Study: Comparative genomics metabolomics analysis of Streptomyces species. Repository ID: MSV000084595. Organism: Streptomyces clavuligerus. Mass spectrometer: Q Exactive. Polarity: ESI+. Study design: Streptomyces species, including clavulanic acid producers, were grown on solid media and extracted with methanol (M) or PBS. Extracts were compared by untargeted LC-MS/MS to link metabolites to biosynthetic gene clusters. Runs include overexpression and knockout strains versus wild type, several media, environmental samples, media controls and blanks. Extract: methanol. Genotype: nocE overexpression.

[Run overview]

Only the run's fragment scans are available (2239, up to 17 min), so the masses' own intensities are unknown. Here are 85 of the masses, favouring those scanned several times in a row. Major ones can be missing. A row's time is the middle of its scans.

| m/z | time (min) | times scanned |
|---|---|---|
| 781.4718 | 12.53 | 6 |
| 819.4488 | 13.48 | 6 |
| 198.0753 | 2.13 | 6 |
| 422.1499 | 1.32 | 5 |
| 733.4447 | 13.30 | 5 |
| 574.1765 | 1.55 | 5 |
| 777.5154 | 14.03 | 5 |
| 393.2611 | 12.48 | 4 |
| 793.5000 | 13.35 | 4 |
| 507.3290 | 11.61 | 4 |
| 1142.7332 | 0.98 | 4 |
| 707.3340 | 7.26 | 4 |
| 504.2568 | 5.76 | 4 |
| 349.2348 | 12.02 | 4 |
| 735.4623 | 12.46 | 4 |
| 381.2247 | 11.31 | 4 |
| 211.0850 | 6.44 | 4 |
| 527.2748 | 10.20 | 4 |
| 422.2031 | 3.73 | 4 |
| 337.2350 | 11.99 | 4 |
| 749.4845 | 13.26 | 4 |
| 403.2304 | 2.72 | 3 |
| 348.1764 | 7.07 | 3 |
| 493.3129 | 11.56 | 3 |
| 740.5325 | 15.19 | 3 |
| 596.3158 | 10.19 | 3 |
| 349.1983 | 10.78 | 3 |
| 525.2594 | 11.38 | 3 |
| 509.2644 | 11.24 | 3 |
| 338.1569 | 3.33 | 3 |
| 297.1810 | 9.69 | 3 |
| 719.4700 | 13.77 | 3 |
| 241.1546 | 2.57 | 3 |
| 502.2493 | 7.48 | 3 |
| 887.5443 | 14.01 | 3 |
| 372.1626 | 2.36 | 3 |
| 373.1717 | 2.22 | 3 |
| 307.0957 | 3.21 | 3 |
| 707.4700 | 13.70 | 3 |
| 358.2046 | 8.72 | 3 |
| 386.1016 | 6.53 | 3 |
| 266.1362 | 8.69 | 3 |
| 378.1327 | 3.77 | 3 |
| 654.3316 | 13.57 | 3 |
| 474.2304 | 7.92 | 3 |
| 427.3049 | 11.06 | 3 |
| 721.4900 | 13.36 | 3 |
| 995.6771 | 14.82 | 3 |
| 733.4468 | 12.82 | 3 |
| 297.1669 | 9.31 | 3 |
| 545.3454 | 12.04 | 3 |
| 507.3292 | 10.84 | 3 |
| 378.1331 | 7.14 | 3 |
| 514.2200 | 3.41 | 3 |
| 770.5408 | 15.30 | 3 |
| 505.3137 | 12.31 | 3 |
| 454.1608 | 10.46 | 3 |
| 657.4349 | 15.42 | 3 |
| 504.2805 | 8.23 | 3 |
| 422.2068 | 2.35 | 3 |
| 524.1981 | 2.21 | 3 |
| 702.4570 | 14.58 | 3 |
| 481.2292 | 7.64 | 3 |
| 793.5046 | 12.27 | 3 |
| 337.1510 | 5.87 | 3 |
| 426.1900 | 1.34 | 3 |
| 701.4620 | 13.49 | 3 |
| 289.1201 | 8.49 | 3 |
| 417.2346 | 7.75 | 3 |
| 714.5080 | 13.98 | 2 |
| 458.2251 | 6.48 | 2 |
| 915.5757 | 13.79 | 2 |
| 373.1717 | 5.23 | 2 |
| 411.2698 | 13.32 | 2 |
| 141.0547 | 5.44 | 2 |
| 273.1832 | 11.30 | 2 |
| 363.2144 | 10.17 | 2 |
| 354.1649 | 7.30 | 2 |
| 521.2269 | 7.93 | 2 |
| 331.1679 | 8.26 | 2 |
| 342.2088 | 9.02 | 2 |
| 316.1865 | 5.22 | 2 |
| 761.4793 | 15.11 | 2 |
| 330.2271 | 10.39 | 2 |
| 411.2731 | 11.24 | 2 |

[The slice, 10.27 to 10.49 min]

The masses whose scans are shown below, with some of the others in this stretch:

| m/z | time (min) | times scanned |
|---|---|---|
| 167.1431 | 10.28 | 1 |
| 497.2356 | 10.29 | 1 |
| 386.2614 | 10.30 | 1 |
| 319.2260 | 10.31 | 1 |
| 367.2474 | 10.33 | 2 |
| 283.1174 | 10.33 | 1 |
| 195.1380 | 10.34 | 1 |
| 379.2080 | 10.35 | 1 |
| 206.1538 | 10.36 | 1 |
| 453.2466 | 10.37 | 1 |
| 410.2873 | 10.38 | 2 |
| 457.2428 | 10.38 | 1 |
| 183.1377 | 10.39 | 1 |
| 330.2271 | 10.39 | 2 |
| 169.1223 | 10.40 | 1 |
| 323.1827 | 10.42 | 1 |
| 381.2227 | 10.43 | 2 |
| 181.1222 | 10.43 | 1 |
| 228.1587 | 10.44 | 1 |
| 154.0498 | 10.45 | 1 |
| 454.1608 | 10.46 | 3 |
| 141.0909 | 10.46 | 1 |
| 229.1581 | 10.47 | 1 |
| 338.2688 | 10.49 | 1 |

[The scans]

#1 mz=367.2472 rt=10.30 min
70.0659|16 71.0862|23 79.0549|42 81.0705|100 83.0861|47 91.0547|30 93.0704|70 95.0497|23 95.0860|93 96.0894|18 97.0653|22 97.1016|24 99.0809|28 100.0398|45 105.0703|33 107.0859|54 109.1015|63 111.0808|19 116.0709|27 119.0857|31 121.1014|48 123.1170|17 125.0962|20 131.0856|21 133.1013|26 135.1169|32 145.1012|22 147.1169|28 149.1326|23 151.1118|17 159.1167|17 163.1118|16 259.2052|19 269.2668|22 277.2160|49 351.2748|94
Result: By mass alone: 109.1015 C8H13+, 107.0859 C8H11+, 95.0860 C7H11+, 93.0704 C7H9+, 81.0705 C6H9+.

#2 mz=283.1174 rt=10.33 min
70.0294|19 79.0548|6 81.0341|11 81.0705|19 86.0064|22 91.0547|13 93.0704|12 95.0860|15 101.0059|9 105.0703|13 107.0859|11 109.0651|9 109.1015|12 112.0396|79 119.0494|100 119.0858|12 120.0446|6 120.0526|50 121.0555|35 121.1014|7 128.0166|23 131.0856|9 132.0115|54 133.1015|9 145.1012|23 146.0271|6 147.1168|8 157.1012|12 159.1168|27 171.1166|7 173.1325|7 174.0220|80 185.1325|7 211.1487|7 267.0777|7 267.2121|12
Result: Losses from the precursor: C6H8O6 to 107.0859. Ion formula probably C14H19O6+. Some main peaks are unassigned, so the spectrum may be mixed.

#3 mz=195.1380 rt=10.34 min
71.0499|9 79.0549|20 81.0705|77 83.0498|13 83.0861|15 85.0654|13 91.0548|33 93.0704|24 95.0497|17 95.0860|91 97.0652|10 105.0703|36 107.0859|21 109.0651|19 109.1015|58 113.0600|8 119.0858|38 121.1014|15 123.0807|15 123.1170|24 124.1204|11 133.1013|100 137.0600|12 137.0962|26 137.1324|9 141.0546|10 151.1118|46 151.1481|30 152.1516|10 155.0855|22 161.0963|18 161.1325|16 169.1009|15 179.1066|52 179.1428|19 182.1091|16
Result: Composition C12H19O2+; not identified further. (p = 1.00)

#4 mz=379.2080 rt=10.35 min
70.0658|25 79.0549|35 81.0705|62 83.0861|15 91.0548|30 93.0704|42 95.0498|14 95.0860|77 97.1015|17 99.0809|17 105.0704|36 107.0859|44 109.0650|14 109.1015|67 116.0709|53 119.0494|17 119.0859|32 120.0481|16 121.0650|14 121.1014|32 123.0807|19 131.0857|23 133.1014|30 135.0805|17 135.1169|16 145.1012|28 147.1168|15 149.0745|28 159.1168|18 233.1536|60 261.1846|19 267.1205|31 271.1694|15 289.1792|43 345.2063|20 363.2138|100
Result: By mass alone: 116.0709 C5H10NO2+, 109.1015 C8H13+, 107.0859 C8H11+, 95.0860 C7H11+, 81.0705 C6H9+. Tentative formulas, best first: C17H35N2O3S2+ 0.16.

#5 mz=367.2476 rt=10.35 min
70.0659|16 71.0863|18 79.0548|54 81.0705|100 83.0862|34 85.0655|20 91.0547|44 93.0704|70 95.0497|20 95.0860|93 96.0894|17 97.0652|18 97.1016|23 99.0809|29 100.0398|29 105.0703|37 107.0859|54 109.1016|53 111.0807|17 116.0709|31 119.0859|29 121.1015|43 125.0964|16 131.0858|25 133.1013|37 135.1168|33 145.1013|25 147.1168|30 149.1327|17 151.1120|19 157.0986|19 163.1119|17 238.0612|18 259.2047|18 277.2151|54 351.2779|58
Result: By mass alone: 107.0859 C8H11+, 95.0860 C7H11+, 93.0704 C7H9+, 81.0705 C6H9+, 79.0548 C6H7+.

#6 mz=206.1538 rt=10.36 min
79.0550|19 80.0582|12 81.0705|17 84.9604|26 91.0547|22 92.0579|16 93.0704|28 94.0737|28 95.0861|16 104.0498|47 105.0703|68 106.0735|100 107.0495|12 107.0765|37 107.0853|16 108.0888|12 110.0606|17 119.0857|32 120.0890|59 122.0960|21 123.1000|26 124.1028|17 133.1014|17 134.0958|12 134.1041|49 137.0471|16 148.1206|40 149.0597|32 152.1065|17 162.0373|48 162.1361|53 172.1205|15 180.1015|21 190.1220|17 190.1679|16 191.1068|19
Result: Ion C13H20NO+, likely [M+H]+ of C13H19NO; structure open. Some main peaks are unassigned, so the spectrum may be mixed.

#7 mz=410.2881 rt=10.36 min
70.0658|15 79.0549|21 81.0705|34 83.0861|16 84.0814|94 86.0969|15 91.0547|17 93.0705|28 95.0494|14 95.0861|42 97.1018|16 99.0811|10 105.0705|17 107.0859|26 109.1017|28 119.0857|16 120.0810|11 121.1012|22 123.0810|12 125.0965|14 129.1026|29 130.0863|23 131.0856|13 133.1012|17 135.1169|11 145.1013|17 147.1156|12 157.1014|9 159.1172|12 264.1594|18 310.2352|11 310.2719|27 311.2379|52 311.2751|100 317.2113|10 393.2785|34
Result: By mass alone: 129.1026 C6H13N2O+, 109.1017 C8H13+, 95.0861 C7H11+, 93.0705 C7H9+, 84.0814 C5H10N+. Possible markers: 84.0814 (lysine or pipecolate immonium).

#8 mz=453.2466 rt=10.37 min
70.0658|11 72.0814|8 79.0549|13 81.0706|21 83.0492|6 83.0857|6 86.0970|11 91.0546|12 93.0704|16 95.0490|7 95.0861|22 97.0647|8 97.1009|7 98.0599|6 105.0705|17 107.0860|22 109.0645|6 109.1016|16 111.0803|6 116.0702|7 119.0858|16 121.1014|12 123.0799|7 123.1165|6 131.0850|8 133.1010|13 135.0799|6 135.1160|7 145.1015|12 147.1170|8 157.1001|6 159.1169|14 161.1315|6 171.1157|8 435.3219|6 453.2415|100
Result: By mass alone: 119.0858 C9H11+, 109.1016 C8H13+, 107.0860 C8H11+, 105.0705 C8H9+, 95.0861 C7H11+.

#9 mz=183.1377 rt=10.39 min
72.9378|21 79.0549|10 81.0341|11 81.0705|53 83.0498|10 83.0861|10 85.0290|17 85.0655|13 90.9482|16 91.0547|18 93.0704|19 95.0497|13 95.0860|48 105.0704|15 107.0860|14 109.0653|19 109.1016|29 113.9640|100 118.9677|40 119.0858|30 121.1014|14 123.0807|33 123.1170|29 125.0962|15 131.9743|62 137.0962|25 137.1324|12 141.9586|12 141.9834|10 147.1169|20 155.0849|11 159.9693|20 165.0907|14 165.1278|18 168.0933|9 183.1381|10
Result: Losses from the precursor: H2O to 165.1278, 2 H2O to 147.1169, C2H6O to 137.0962, C2H4O2 to 123.1170. Ion C11H19O2+, likely [M+H]+ of C11H18O2; structure open. (p = 0.74)

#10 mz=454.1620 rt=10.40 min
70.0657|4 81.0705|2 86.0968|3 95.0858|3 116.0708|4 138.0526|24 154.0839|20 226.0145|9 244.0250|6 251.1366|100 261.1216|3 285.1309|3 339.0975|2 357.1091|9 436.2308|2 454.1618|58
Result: Ion C18H29N3NaO7S+, likely [M+Na]+ of C18H29N3O7S; structure open. (p = 0.76)

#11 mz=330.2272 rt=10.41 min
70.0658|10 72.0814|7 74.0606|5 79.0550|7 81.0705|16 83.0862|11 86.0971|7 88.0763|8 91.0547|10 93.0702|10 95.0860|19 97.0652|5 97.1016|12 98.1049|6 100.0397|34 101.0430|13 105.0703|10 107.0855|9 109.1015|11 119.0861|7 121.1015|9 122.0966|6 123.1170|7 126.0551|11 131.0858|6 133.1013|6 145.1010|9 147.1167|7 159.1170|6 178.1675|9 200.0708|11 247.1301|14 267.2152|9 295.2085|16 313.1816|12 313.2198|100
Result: By mass alone: 100.0397 C4H6NO2+, 97.1016 C7H13+, 95.0860 C7H11+, 83.0862 C6H11+, 81.0705 C6H9+.

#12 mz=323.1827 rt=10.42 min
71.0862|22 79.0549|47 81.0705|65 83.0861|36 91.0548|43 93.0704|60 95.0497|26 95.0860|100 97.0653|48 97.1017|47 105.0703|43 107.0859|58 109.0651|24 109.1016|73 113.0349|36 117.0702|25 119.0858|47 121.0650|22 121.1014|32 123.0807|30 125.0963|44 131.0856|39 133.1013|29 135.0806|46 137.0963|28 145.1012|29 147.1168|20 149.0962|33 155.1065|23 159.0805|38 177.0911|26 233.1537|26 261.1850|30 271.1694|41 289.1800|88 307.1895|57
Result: By mass alone: 109.1016 C8H13+, 107.0859 C8H11+, 95.0860 C7H11+, 93.0704 C7H9+, 81.0705 C6H9+.

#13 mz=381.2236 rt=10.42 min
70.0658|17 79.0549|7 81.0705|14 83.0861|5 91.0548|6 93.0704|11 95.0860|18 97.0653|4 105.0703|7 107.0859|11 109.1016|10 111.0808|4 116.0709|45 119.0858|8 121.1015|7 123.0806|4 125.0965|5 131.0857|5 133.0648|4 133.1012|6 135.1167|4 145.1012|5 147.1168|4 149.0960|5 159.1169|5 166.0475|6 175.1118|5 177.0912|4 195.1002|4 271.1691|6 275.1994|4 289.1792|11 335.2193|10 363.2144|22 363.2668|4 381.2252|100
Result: Losses from the precursor: H2O to 363.2144, CH2O2 to 335.2193. By mass alone: 116.0709 C5H10NO2+, 107.0859 C8H11+, 95.0860 C7H11+, 93.0704 C7H9+, 81.0705 C6H9+.

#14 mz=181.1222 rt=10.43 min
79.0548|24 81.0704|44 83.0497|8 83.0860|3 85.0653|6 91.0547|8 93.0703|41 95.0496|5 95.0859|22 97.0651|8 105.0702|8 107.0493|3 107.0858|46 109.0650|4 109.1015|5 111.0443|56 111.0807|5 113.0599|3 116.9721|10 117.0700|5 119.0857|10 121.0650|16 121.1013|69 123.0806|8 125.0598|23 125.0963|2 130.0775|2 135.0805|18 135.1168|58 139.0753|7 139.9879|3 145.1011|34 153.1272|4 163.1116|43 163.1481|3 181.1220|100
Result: Formula C11H16O2, ion [M+H]+. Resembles Dihydroactinidiolide (CC1(C)CCCC2(C)OC(=O)C=C12) but not peak for peak; possibly an isomer. Belongs to Organoheterocyclic compounds / Benzofurans.

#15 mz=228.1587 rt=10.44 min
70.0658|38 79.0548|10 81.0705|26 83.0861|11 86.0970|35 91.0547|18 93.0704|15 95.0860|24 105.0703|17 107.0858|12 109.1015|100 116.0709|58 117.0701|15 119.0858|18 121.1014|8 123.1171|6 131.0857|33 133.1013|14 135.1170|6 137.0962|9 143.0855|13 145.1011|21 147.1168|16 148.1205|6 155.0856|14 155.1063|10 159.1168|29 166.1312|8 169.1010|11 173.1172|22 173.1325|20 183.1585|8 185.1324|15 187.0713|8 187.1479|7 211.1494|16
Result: Ion formula probably C12H22NO3+. (p = 0.59)

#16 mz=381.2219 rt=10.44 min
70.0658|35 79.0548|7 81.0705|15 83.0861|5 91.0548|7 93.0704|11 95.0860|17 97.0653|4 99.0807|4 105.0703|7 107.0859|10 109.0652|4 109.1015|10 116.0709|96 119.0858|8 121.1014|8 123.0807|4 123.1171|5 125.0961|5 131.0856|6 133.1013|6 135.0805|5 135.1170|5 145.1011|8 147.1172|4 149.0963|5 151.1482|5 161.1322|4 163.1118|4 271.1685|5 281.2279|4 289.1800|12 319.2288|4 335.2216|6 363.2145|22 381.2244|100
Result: By mass alone: 116.0709 C5H10NO2+, 107.0859 C8H11+, 95.0860 C7H11+, 93.0704 C7H9+, 81.0705 C6H9+.

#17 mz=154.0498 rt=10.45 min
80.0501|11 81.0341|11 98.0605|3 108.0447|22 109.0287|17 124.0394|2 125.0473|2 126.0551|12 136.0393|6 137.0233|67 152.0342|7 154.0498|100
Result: Composition C7H8NO3+; not identified further. (p = 1.00)

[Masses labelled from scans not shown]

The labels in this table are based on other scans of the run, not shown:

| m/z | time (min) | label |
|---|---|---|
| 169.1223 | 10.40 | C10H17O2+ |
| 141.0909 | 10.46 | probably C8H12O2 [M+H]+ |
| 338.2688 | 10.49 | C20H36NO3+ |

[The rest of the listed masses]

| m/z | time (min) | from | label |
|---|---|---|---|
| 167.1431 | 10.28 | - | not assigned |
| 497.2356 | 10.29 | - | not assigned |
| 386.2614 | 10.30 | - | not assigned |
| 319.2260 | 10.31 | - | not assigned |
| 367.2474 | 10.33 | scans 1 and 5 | not assigned |
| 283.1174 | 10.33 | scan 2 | tentatively C14H19O6+ (the spectrum may be mixed) |
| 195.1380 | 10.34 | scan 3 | C12H19O2+ |
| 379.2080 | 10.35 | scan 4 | not assigned |
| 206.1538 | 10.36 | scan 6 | probably C13H19NO [M+H]+ (the spectrum may be mixed) |
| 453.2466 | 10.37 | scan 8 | not assigned |
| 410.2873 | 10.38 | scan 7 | not assigned |
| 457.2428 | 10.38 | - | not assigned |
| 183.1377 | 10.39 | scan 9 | probably C11H18O2 [M+H]+ |
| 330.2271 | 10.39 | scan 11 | not assigned |
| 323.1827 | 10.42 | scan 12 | not assigned |
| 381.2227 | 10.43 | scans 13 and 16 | not assigned |
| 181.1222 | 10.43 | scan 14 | tentatively Dihydroactinidiolide or an isomer, C11H16O2 [M+H]+ |
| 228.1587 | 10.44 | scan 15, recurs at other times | tentatively C12H22NO3+ (perhaps background, or a peak's tail) |
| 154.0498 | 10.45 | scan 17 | C7H8NO3+ |
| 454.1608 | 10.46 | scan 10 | probably C18H29N3O7S [M+Na]+ |
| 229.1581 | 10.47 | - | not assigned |